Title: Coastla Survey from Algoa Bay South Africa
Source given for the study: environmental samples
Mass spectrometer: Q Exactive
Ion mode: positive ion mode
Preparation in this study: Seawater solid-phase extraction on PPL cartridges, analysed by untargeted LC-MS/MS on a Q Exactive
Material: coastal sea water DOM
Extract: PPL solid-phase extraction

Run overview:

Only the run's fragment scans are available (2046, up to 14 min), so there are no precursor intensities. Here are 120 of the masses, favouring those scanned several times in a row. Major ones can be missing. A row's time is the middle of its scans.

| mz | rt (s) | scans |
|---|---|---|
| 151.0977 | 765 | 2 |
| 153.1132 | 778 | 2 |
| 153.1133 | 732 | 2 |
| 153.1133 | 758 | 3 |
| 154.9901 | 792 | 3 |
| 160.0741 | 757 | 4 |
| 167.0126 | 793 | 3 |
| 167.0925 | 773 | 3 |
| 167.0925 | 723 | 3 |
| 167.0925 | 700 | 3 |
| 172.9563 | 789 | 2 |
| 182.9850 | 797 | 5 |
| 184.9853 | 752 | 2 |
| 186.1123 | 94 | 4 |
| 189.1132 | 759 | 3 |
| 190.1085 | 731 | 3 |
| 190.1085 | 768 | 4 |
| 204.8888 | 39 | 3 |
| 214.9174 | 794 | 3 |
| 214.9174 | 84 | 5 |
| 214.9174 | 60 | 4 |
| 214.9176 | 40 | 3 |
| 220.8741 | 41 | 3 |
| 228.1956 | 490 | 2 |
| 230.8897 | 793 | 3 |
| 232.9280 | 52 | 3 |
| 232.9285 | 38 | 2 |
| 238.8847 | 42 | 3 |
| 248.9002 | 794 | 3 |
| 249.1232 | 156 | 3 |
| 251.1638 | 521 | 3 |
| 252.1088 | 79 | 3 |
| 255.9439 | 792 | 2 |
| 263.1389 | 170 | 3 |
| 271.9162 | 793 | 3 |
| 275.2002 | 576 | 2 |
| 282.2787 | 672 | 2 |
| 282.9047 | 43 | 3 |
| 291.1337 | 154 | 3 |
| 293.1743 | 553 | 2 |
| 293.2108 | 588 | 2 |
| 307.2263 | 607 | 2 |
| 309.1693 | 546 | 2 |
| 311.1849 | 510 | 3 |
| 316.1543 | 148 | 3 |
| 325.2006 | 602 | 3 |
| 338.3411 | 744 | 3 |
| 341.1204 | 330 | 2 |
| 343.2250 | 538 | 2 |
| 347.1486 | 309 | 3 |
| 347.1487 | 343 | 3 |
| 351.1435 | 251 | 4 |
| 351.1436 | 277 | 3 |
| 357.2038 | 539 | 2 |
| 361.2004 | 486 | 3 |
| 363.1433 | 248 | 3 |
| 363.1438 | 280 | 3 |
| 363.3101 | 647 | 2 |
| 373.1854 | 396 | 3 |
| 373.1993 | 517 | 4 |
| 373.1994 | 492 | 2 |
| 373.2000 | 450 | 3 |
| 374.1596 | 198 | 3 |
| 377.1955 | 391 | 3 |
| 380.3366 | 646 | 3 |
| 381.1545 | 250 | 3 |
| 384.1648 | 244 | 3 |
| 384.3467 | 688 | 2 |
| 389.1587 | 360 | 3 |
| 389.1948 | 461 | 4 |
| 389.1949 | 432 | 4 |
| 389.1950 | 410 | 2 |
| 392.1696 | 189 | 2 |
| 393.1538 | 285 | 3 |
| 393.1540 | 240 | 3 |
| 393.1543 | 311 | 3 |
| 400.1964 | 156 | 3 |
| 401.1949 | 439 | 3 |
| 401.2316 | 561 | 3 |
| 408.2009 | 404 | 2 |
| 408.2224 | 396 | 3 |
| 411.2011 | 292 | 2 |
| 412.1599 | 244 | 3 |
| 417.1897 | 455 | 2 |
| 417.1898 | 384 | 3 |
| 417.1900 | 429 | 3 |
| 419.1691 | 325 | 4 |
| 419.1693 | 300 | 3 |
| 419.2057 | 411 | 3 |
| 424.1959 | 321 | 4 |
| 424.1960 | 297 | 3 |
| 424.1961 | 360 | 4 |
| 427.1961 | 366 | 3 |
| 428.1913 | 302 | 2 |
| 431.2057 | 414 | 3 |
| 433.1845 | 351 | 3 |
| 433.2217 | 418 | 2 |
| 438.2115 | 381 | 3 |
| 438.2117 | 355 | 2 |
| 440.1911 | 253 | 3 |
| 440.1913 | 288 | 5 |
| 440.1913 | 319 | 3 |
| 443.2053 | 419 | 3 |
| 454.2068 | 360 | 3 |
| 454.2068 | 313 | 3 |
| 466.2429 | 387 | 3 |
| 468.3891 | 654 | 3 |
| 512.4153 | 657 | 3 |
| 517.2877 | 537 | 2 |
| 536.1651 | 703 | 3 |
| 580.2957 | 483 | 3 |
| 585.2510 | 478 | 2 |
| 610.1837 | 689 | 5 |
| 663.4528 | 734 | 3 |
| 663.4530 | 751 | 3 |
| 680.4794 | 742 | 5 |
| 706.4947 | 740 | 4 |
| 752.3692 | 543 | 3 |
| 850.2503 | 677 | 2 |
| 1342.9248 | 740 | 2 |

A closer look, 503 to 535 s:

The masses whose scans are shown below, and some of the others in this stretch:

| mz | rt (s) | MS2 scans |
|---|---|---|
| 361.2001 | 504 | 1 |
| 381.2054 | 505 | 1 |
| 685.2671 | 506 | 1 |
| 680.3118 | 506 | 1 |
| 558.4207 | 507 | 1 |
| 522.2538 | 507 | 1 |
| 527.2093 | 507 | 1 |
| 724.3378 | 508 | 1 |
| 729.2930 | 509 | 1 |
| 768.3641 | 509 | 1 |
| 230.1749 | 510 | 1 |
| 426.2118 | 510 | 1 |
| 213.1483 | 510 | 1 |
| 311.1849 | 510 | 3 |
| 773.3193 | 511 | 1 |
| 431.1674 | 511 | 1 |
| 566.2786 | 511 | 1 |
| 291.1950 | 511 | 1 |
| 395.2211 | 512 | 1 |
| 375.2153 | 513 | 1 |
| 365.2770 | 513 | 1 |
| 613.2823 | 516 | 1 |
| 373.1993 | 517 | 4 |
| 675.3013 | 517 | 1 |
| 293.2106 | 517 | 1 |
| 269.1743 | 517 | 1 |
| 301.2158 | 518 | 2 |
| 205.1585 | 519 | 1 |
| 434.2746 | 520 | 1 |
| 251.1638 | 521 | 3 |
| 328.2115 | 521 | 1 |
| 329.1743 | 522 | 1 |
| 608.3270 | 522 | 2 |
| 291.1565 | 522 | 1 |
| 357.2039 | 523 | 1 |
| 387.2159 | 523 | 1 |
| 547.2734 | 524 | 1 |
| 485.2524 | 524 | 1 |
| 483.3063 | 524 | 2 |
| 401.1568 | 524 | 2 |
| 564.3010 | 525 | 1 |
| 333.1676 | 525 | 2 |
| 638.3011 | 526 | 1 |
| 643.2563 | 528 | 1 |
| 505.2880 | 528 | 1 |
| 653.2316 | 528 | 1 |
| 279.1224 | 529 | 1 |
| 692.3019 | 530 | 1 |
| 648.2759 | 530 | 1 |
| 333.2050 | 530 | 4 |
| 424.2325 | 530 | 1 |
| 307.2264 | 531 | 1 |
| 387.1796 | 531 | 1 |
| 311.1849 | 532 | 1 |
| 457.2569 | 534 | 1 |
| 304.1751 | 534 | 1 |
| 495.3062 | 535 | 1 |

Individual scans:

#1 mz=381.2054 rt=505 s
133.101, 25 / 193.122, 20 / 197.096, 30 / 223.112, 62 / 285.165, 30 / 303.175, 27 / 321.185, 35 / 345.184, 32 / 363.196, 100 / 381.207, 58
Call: Ion formula C24H29O4+; adduct and structure open. Confidence 0.98.
Peak assignments: 133.101 C10H13+; 193.122 C12H17O2+; 197.096 C14H13O+; 223.112 C16H15O+; 285.165 C22H21+; 303.175 C22H23O+ (loss of C2H6O3); 321.185 C22H25O2+ (loss of C2H4O2); 363.196 C24H27O3+ (loss of H2O); 381.207 C24H29O4+ (precursor)

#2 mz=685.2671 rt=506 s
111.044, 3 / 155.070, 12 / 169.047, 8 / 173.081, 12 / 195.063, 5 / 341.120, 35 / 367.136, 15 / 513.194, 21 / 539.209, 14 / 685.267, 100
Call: Likely formula C30H46O16 ([M+Na]+, ion C30H46NaO16+). Confidence 0.97.
Peak assignments: 111.044 C6H7O2+; 155.070 C8H11O3+; 169.047 C6H10NaO4+; 173.081 C8H13O4+; 195.063 C8H12NaO4+; 341.120 C14H22NaO8+; 367.136 C16H24NaO8+; 513.194 C22H34NaO12+; 685.267 C30H46NaO16+ (precursor)
Chance of each structure for C30H46O16 [M+Na]+: O=C(O)CCCCC(=O)OCCOC(=O)CCCCC(=O)OCCOC(=O)CCCCC(=O)OCCOC(=O)CCCCC(=O)O (in silico) (18%); something else (82%)

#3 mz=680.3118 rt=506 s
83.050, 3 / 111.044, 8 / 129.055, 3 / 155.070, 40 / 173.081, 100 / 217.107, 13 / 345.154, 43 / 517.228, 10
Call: Comes out with scan 2, and together they fit one molecule, C30H46O16, as [M+Na]+ there and [M+NH4]+ here. So this ion is probably C30H50NO16+.
Peak assignments: 111.044 C6H7O2+; 155.070 C8H11O3+; 173.081 C8H13O4+; 217.107 C10H17O5+; 345.154 C16H25O8+; 517.228 C24H37O12+
Chance of each structure for C30H46O16 [M+NH4]+: O=C(O)CCCCC(=O)OCCOC(=O)CCCCC(=O)OCCOC(=O)CCCCC(=O)OCCOC(=O)CCCCC(=O)O (in silico) (19%); something else (81%)

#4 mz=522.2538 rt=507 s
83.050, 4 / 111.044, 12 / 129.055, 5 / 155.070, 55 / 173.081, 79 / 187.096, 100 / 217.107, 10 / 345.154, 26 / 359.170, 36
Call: Likely formula C23H36O12 ([M+NH4]+, ion C23H40NO12+). Confidence 0.94.
Peak assignments: 111.044 C6H7O2+; 129.055 C6H9O3+; 155.070 C8H11O3+; 173.081 C8H13O4+; 187.096 C9H15O4+; 217.107 C10H17O5+; 345.154 C16H25O8+; 359.170 C17H27O8+

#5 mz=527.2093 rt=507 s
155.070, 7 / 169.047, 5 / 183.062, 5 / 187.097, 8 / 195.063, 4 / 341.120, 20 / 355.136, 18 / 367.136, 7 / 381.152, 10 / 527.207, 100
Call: Appears at about the same time as scan 4, and together they fit one molecule, C23H36O12, as [M+NH4]+ there and [M+Na]+ here. Going by this scan only: Losses from the precursor: C6H10O4 to 381.152. Small ions: 155.070 C8H11O3+. No confident formula. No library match.

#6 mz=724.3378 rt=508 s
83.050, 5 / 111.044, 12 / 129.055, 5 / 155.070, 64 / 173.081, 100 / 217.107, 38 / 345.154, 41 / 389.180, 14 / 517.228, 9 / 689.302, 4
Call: Likely formula C32H50O17 ([M+NH4]+, ion C32H54NO17+). Confidence 0.77.
Peak assignments: 83.050 C5H7O+; 111.044 C6H7O2+; 129.055 C6H9O3+; 155.070 C8H11O3+; 173.081 C8H13O4+; 217.107 C10H17O5+; 345.154 C16H25O8+; 389.180 C18H29O9+; 517.228 C24H37O12+

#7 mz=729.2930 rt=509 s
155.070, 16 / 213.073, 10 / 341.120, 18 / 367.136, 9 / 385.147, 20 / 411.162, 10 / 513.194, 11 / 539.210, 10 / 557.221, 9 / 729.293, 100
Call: Comes out with scan 6, and the two masses fit one molecule, C32H50O17, as [M+NH4]+ there and [M+Na]+ here. The ion is then C32H50NaO17+.
Peak assignments: 155.070 C8H11O3+; 213.073 C8H14NaO5+; 341.120 C14H22NaO8+; 367.136 C16H24NaO8+; 385.147 C16H26NaO9+; 411.162 C18H28NaO9+; 513.194 C22H34NaO12+; 539.210 C24H36NaO12+; 557.221 C24H38NaO13+; 729.293 C32H50NaO17+ (precursor)

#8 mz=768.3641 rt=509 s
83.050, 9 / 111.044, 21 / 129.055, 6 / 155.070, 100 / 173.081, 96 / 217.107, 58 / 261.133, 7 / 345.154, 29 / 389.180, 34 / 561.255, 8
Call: Small ions: 155.070 C8H11O3+, 129.055 C6H9O3+, 111.044 C6H7O2+, 83.050 C5H7O+. No confident formula. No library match.

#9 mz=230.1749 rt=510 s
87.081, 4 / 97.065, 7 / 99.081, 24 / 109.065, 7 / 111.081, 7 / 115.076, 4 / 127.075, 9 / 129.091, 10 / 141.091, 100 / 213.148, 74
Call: Likely formula C12H20O3 ([M+NH4]+, ion C12H24NO3+). Confidence 0.94.
Peak assignments: 87.081 C5H11O+; 97.065 C6H9O+; 99.081 C6H11O+; 109.065 C7H9O+; 111.081 C7H11O+; 127.075 C7H11O2+; 129.091 C7H13O2+; 141.091 C8H13O2+ (loss of C4H11NO); 213.148 C12H21O3+ (loss of NH3)

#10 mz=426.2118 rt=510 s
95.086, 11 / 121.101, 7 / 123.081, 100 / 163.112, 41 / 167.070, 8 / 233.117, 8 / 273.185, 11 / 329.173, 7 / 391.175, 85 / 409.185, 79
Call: Likely formula C21H28O8 ([M+NH4]+, ion C21H32NO8+). Confidence 0.99.
Peak assignments: 95.086 C7H11+; 121.101 C9H13+; 123.081 C8H11O+; 163.112 C11H15O+; 167.070 C9H11O3+; 233.117 C14H17O3+; 273.185 C18H25O2+; 409.185 C21H29O8+ (loss of NH3)

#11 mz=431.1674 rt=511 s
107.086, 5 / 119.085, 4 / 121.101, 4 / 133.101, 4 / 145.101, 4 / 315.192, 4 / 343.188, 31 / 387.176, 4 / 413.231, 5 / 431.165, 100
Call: Comes out with scan 10, and together they fit one molecule, C21H28O8, as [M+NH4]+ there and [M+Na]+ here. Going by this scan only: Small ions: 121.101 C9H13+, 119.085 C9H11+, 107.086 C8H11+. Formula candidates: C16H32O11P+, score 0.33; C21H28NaO8+, score 0.09. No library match.

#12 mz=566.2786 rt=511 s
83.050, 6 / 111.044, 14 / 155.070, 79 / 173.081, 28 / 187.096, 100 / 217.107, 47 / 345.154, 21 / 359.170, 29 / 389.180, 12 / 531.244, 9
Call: Likely formula C25H40O13 ([M+NH4]+, ion C25H44NO13+). Confidence 0.97.
Peak assignments: 83.050 C5H7O+; 111.044 C6H7O2+; 155.070 C8H11O3+; 173.081 C8H13O4+; 187.096 C9H15O4+; 217.107 C10H17O5+; 345.154 C16H25O8+; 531.244 C25H39O12+ (loss of H2O + NH3)

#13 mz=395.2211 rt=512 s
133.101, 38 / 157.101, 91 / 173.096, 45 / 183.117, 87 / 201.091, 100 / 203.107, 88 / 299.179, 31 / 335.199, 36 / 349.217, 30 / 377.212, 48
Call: Ion formula C25H31O4+; adduct and structure open. Confidence 0.99.
Peak assignments: 133.101 C10H13+; 157.101 C12H13+; 173.096 C12H13O+; 183.117 C14H15+; 201.091 C13H13O2+; 203.107 C13H15O2+; 299.179 C23H23+; 349.217 C24H29O2+ (loss of CH2O2); 377.212 C25H29O3+ (loss of H2O)

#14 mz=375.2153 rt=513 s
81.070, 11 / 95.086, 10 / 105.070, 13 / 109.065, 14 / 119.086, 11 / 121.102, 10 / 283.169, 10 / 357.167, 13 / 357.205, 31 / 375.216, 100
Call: Tentative composition C22H31O5+. Confidence 0.86.
Peak assignments: 81.070 C6H9+; 95.086 C7H11+; 105.070 C8H9+; 109.065 C7H9O+; 119.086 C9H11+; 121.102 C9H13+; 283.169 C19H23O2+ (loss of C3H8O3); 375.216 C22H31O5+ (precursor)

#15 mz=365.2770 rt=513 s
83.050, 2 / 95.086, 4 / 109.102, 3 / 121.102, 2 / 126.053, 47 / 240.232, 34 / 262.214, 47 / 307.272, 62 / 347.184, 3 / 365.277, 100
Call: Lauramidopropyl betaine, CCCCCCCCCCCC(=O)NCCC[N+](C)(C)CC(=O)[O-] or a close isomer (C19H38N2O3, [M+Na]+). Confidence 0.91.
Peak assignments: 95.086 C7H11+; 109.102 C8H13+; 126.053 C4H9NNaO2+; 240.232 C15H30NO+; 262.214 C15H29NNaO+; 307.272 C17H36N2NaO+ (loss of C2H2O2); 365.277 C19H38N2NaO3+ (precursor)

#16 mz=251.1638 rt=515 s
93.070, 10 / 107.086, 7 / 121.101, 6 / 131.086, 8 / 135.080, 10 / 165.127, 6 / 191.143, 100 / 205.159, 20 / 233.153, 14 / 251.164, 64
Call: Ion formula C15H23O3+; adduct and structure open. Confidence 1.00.
Peak assignments: 93.070 C7H9+; 107.086 C8H11+; 121.101 C9H13+; 131.086 C10H11+; 165.127 C11H17O+ (loss of C4H6O2); 191.143 C13H19O+ (loss of C2H4O2); 205.159 C14H21O+ (loss of CH2O2); 233.153 C15H21O2+ (loss of H2O); 251.164 C15H23O3+ (precursor)

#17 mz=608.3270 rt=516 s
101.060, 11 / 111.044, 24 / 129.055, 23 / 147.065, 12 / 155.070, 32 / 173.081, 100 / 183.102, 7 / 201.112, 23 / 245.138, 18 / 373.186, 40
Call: Likely formula C28H46O13 ([M+NH4]+, ion C28H50NO13+). Confidence 0.98.
Peak assignments: 101.060 C5H9O2+; 111.044 C6H7O2+; 129.055 C6H9O3+; 147.065 C6H11O4+; 155.070 C8H11O3+; 173.081 C8H13O4+; 183.102 C10H15O3+; 201.112 C10H17O4+; 245.138 C12H21O5+; 373.186 C18H29O8+
Chance of each structure for C28H46O13 [M+NH4]+: O=C(O)CCCCC(=O)OCCCCOC(=O)CCCCC(=O)OCCCCOC(=O)CCCCC(=O)OCCO (in silico) (19%); something else (81%)

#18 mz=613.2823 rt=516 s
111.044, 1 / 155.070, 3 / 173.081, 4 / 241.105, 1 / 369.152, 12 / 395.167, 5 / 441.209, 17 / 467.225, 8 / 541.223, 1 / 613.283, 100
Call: Likely formula C28H46O13 ([M+Na]+, ion C28H46NaO13+). Confidence 0.90.
Peak assignments: 111.044 C6H7O2+; 155.070 C8H11O3+; 173.081 C8H13O4+; 241.105 C10H18NaO5+; 369.152 C16H26NaO8+; 395.167 C18H28NaO8+; 441.209 C20H34NaO9+; 467.225 C22H36NaO9+; 613.283 C28H46NaO13+ (precursor)

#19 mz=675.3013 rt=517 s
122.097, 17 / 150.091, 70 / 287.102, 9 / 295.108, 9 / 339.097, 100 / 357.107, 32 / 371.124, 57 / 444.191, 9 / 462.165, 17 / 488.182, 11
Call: Small ions: 150.091 C9H12NO+, 122.097 C8H12N+. No confident formula. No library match.

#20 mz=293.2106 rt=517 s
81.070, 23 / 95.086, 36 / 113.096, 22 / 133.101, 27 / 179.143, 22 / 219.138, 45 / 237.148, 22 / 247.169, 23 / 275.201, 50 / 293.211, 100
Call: Ion formula C18H29O3+; adduct and structure open. Confidence 1.00.
Peak assignments: 81.070 C6H9+; 95.086 C7H11+; 113.096 C7H13O+; 133.101 C10H13+; 179.143 C12H19O+; 219.138 C14H19O2+ (loss of C4H10O); 237.148 C14H21O3+ (loss of C4H8); 247.169 C16H23O2+ (loss of C2H6O); 275.201 C18H27O2+ (loss of H2O); 293.211 C18H29O3+ (precursor)

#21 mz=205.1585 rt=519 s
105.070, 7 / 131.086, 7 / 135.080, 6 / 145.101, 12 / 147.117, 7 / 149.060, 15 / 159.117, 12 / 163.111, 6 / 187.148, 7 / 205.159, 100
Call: Ion formula C14H21O+; adduct and structure open. Confidence 1.00.
Peak assignments: 105.070 C8H9+; 131.086 C10H11+ (loss of C4H10O); 145.101 C11H13+ (loss of C3H8O); 147.117 C11H15+ (loss of C3H6O); 159.117 C12H15+ (loss of C2H6O); 163.111 C11H15O+ (loss of C3H6); 187.148 C14H19+ (loss of H2O); 205.159 C14H21O+ (precursor)

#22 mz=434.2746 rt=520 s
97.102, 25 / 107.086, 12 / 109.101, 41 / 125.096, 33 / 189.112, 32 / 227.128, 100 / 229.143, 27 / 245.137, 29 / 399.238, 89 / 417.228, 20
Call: Likely formula C21H36O8 ([M+NH4]+, ion C21H40NO8+). Confidence 0.95.
Peak assignments: 97.102 C7H13+; 107.086 C8H11+; 109.101 C8H13+; 125.096 C8H13O+; 189.112 C9H17O4+; 227.128 C12H19O4+; 229.143 C12H21O4+; 399.238 C21H35O7+ (loss of H2O + NH3)

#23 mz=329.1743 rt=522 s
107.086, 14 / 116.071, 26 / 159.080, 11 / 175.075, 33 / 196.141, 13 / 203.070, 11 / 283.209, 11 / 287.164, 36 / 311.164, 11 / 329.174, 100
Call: Ion formula C20H25O4+; adduct and structure open. Confidence 1.00.
Peak assignments: 107.086 C8H11+; 159.080 C11H11O+; 175.075 C11H11O2+; 203.070 C12H11O3+; 287.164 C18H23O3+ (loss of C2H2O); 311.164 C20H23O3+ (loss of H2O); 329.174 C20H25O4+ (precursor)
Chance of each structure for C20H24O4 [M+H]+: Crocetin, CC(C=CC=C(C)C(=O)O)=CC=CC=C(C)C=CC=C(C)C(=O)O (39%); CC(=CC=O)C=C1C=C(C=CC23OC2(C)CCCC3(C)C)C(=O)O1 (5%); something else (56%)

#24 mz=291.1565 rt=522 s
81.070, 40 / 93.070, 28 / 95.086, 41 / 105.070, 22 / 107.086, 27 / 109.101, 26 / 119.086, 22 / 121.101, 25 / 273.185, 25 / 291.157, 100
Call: Tentative composition C15H24NaO4+. Confidence 0.63.
Peak assignments: 81.070 C6H9+; 93.070 C7H9+; 95.086 C7H11+; 105.070 C8H9+; 107.086 C8H11+; 109.101 C8H13+; 119.086 C9H11+; 121.101 C9H13+; 291.157 C15H24NaO4+ (precursor)

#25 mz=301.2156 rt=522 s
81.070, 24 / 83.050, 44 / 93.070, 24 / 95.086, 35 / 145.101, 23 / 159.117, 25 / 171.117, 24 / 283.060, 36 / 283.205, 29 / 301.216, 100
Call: Ion formula C20H29O2+; adduct and structure open. Confidence 1.00.
Peak assignments: 81.070 C6H9+; 83.050 C5H7O+; 93.070 C7H9+; 95.086 C7H11+; 145.101 C11H13+; 159.117 C12H15+; 171.117 C13H15+; 301.216 C20H29O2+ (precursor)

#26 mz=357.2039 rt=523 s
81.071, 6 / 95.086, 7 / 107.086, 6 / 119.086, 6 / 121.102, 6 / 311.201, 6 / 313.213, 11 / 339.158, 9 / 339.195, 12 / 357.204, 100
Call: Tentative composition C20H30NaO4+. This scan alone may not settle the call. Confidence 0.82.
Peak assignments: 81.071 C6H9+; 95.086 C7H11+; 107.086 C8H11+; 119.086 C9H11+; 121.102 C9H13+; 357.204 C20H30NaO4+ (precursor)

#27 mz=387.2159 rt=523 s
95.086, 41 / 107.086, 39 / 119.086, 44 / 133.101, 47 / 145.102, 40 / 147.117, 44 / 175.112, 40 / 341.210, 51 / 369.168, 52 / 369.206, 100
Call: Ion formula C23H31O5+; adduct and structure open. Confidence 1.00.
Peak assignments: 95.086 C7H11+; 107.086 C8H11+; 119.086 C9H11+; 133.101 C10H13+; 145.102 C11H13+; 147.117 C11H15+; 175.112 C12H15O+; 369.206 C23H29O4+ (loss of H2O)

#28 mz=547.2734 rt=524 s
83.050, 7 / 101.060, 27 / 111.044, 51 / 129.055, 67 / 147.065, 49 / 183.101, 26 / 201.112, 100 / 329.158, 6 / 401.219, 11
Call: Likely formula C26H42O12 ([M+H]+, ion C26H43O12+). Confidence 0.86.
Peak assignments: 83.050 C5H7O+; 101.060 C5H9O2+; 111.044 C6H7O2+; 129.055 C6H9O3+; 147.065 C6H11O4+; 183.101 C10H15O3+; 201.112 C10H17O4+; 401.219 C20H33O8+
Chance of each structure for C26H42O12 [M+H]+: O=C(O)CCCCC(=O)OCCCCOC(=O)CCCCC(=O)OCCCCOC(=O)CCCCC(=O)O (in silico) (16%); something else (84%)

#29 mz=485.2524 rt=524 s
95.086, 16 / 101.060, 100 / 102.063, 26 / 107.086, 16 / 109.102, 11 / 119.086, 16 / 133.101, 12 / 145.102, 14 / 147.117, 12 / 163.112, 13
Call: Tentative composition C28H37O7+. This scan alone may not settle the call. Confidence 0.87.
Peak assignments: 95.086 C7H11+; 101.060 C5H9O2+; 107.086 C8H11+; 109.102 C8H13+; 119.086 C9H11+; 133.101 C10H13+; 145.102 C11H13+; 147.117 C11H15+; 163.112 C11H15O+

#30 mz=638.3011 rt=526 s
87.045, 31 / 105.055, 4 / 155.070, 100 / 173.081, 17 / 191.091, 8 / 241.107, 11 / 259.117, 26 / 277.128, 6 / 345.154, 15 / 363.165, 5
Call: Likely CC(O)CC(=O)OC(C)CC(=O)OC(C)CC(=O)OC(C)CC(=O)OC(C)CC(=O)OC(C)CC(=O)OC(C)CC(=O)O (C28H44O15, [M+NH4]+). Confidence 0.75.
Peak assignments: 87.045 C4H7O2+; 105.055 C4H9O3+; 155.070 C8H11O3+; 173.081 C8H13O4+; 191.091 C8H15O5+; 241.107 C12H17O5+; 259.117 C12H19O6+; 277.128 C12H21O7+; 345.154 C16H25O8+; 363.165 C16H27O9+
Chance of each structure for C28H44O15 [M+NH4]+: CC(O)CC(=O)OC(C)CC(=O)OC(C)CC(=O)OC(C)CC(=O)OC(C)CC(=O)OC(C)CC(=O)OC(C)CC(=O)O (75%); something else (25%)

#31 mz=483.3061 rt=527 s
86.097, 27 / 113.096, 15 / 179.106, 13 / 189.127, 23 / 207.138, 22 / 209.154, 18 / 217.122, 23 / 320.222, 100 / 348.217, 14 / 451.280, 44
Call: Formula candidates: C25H43N2O7+, score 0.51. If C25H43N2O7+: peaks explained: 451.280 C24H39N2O6+, 348.217 C20H30NO4+, 320.222 C19H30NO3+, 217.122 C14H17O2+, 209.154 C13H21O2+, 207.138 C13H19O2+, 189.127 C13H17O+, 179.106 C11H15O2+, 113.096 C7H13O+, 86.097 C5H12N+. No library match.

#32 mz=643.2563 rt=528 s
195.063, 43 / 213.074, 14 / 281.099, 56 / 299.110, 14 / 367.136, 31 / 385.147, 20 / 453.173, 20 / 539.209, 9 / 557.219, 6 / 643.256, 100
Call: Appears at about the same time as scan 30, and the two masses fit one molecule, C28H44O15, as [M+NH4]+ there and [M+Na]+ here. So this ion is probably C28H44NaO15+.
Peak assignments: 195.063 C8H12NaO4+; 213.074 C8H14NaO5+; 299.110 C12H20NaO7+; 385.147 C16H26NaO9+; 453.173 C20H30NaO10+; 643.256 C28H44NaO15+ (precursor)

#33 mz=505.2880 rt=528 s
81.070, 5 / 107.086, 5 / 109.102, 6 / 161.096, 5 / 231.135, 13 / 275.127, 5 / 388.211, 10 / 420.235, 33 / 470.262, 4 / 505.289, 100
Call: Small ions: 161.096 C11H13O+, 109.102 C8H13+, 107.086 C8H11+, 81.070 C6H9+. Formula candidates: C25H42N2NaO7+, score 0.22. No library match.

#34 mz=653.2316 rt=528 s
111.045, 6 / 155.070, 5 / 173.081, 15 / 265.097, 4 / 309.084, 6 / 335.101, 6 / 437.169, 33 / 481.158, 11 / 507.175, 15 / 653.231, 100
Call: Losses from the precursor: C6H10O4 to 507.175. Small ions: 111.045 C6H7O2+. No confident formula. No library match.

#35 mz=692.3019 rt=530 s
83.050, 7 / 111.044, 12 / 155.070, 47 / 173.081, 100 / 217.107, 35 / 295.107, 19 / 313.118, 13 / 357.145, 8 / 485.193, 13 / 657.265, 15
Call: Small ions: 155.070 C8H11O3+, 111.044 C6H7O2+, 83.050 C5H7O+. No confident formula. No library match.

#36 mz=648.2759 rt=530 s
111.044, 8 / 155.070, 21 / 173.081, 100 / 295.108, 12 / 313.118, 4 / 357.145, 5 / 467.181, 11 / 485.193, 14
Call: Tentative composition C31H42N3O12+. Confidence 0.51.
Peak assignments: 111.044 C6H7O2+; 155.070 C8H11O3+; 173.081 C8H13O4+; 295.108 C17H15N2O3+; 313.118 C17H17N2O4+; 357.145 C19H21N2O5+; 467.181 C25H27N2O7+; 485.193 C25H29N2O8+

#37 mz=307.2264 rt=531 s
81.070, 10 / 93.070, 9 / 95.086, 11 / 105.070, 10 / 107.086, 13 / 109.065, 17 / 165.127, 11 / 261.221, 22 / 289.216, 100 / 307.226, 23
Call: Ion formula C19H31O3+; adduct and structure open. Confidence 1.00.
Peak assignments: 81.070 C6H9+; 93.070 C7H9+; 95.086 C7H11+; 105.070 C8H9+; 107.086 C8H11+; 109.065 C7H9O+; 165.127 C11H17O+; 261.221 C18H29O+ (loss of CH2O2); 289.216 C19H29O2+ (loss of H2O); 307.226 C19H31O3+ (precursor)

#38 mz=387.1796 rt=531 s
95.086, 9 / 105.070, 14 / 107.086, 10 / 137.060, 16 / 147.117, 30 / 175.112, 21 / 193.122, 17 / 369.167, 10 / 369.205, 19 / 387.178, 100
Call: Small ions: 137.060 C8H9O2+, 107.086 C8H11+, 105.070 C8H9+, 95.086 C7H11+. No confident formula. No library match.

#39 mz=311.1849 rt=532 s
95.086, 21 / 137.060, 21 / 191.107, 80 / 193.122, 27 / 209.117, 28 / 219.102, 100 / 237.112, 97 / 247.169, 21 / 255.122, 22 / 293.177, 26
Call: Ion formula C17H27O5+; adduct and structure open. Confidence 0.99.
Peak assignments: 95.086 C7H11+; 137.060 C8H9O2+; 191.107 C12H15O2+; 193.122 C12H17O2+; 209.117 C12H17O3+; 237.112 C13H17O4+ (loss of C4H10O); 247.169 C16H23O2+ (loss of CH2O2 + H2O); 255.122 C13H19O5+ (loss of C4H8)

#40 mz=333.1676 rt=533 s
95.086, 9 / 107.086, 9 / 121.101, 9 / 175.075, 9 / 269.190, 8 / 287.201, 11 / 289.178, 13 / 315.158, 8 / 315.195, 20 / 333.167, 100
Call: Tentative composition C17H26NaO5+. This scan alone may not settle the call. Confidence 0.86.
Peak assignments: 95.086 C7H11+; 107.086 C8H11+; 121.101 C9H13+; 175.075 C11H11O2+; 289.178 C16H26NaO3+ (loss of CO2); 315.158 C17H24NaO4+ (loss of H2O); 333.167 C17H26NaO5+ (precursor)

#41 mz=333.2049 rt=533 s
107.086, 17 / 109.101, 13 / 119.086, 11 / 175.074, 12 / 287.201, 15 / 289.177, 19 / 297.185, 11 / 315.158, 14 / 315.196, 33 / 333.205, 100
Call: Tentative composition C20H29O4+. Confidence 0.86.
Peak assignments: 107.086 C8H11+; 109.101 C8H13+; 119.086 C9H11+; 287.201 C19H27O2+ (loss of CH2O2); 297.185 C20H25O2+ (loss of 2 H2O); 315.196 C20H27O3+ (loss of H2O); 333.205 C20H29O4+ (precursor)

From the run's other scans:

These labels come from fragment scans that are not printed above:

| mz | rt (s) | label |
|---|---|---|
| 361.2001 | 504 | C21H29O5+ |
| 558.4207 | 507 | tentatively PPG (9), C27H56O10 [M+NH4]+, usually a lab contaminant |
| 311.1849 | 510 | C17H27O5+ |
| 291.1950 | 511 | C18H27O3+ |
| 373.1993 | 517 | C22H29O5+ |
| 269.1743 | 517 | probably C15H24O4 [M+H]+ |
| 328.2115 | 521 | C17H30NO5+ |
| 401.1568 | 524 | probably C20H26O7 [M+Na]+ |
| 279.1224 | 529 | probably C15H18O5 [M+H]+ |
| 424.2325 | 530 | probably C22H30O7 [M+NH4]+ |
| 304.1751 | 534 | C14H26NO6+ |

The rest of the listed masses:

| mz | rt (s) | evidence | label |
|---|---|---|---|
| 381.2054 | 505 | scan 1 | C24H29O4+ |
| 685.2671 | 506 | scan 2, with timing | probably [M+Na]+ of the molecule that gives 680.3118 (C30H46O16) |
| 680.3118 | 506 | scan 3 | probably C30H46O16 [M+NH4]+ |
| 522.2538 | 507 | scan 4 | probably C23H36O12 [M+NH4]+ |
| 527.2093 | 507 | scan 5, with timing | probably [M+Na]+ of the molecule that gives 522.2538 (C23H36O12) |
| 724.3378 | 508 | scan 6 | probably C32H50O17 [M+NH4]+ |
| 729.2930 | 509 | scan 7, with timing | probably [M+Na]+ of the molecule that gives 724.3378 (C32H50O17) |
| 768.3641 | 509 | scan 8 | unknown |
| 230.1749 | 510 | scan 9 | probably C12H20O3 [M+NH4]+ |
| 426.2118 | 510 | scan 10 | probably C21H28O8 [M+NH4]+ |
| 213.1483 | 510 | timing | probably [M+H]+ of the molecule that gives 230.1749 (C12H20O3) |
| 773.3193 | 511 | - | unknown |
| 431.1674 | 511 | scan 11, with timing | probably [M+Na]+ of the molecule that gives 426.2118 (C21H28O8) |
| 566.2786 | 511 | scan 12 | probably C25H40O13 [M+NH4]+ |
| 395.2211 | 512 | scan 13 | C25H31O4+ |
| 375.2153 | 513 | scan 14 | tentatively C22H31O5+ |
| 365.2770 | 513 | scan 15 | Lauramidopropyl betaine or an isomer, C19H38N2O3 [M+Na]+, usually a lab contaminant |
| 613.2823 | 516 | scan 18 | probably C28H46O13 [M+Na]+ |
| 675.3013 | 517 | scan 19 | unknown |
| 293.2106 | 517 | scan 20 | C18H29O3+ |
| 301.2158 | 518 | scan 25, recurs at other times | C20H29O2+ (perhaps background, or a peak's tail) |
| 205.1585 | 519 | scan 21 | C14H21O+ |
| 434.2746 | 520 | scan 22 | probably C21H36O8 [M+NH4]+ |
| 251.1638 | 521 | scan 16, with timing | probably [M+H-H2O]+ of the molecule that gives 269.1743 (C15H24O4) |
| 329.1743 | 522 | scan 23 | C20H25O4+ |
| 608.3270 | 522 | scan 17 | probably C28H46O13 [M+NH4]+ |
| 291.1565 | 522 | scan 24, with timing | probably [M+Na]+ of the molecule that gives 269.1743 (C15H24O4) |
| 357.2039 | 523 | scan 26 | tentatively C20H30NaO4+ |
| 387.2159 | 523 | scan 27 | C23H31O5+ |
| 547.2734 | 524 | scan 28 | probably C26H42O12 [M+H]+ |
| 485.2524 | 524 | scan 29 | tentatively C28H37O7+ |
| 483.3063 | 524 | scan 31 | unknown |
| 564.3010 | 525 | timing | probably [M+NH4]+ of the molecule that gives 547.2734 (C26H42O12) |
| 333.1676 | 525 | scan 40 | tentatively C17H26NaO5+ |
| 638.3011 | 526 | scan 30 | likely CC(O)CC(=O)OC(C)CC(=O)OC(C)CC(=O)OC(C)CC(=O)OC(C)CC(=O)OC(C)CC(=O)OC(C)CC(=O)O, C28H44O15 [M+NH4]+, usually a lab contaminant |
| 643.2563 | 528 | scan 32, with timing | probably [M+Na]+ of the molecule that gives 638.3011 (C28H44O15), usually a lab contaminant |
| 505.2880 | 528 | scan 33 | unknown |
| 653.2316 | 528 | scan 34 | unknown |
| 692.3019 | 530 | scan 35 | unknown |
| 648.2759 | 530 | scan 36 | tentatively C31H42N3O12+ |
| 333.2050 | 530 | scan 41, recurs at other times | tentatively C20H29O4+ (perhaps background, or a peak's tail) |
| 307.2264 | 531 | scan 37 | C19H31O3+ |
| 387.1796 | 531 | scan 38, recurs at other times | unknown (perhaps background, or a peak's tail) |
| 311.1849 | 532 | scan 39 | C17H27O5+ |
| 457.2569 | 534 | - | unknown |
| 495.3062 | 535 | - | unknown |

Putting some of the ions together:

- At 506 s, 2 masses probably come from one molecule, C30H46O16: 680.3118 [M+NH4]+ and 685.2671 [M+Na]+.
- At 507 s, 2 masses probably come from one molecule, C23H36O12: 522.2538 [M+NH4]+ and 527.2093 [M+Na]+.
- At 508 s, 2 masses probably come from one molecule, C32H50O17: 724.3378 [M+NH4]+ and 729.2930 [M+Na]+.
- At 510 s, 2 masses probably come from one molecule, C12H20O3: 230.1749 [M+NH4]+ and 213.1483 [M+H]+.
- At 510 s, 2 masses probably come from one molecule, C21H28O8: 426.2118 [M+NH4]+ and 431.1674 [M+Na]+.
- At 517 s, 3 masses probably come from one molecule, C15H24O4: 269.1743 [M+H]+, 291.1565 [M+Na]+ and 251.1638 [M+H-H2O]+.
- At 524 s, 2 masses probably come from one molecule, C26H42O12: 547.2734 [M+H]+ and 564.3010 [M+NH4]+.
- At 526 s, 2 masses probably come from one molecule, likely CC(O)CC(=O)OC(C)CC(=O)OC(C)CC(=O)OC(C)CC(=O)OC(C)CC(=O)OC(C)CC(=O)OC(C)CC(=O)O (C28H44O15), usually a lab contaminant: 638.3011 [M+NH4]+ and 643.2563 [M+Na]+.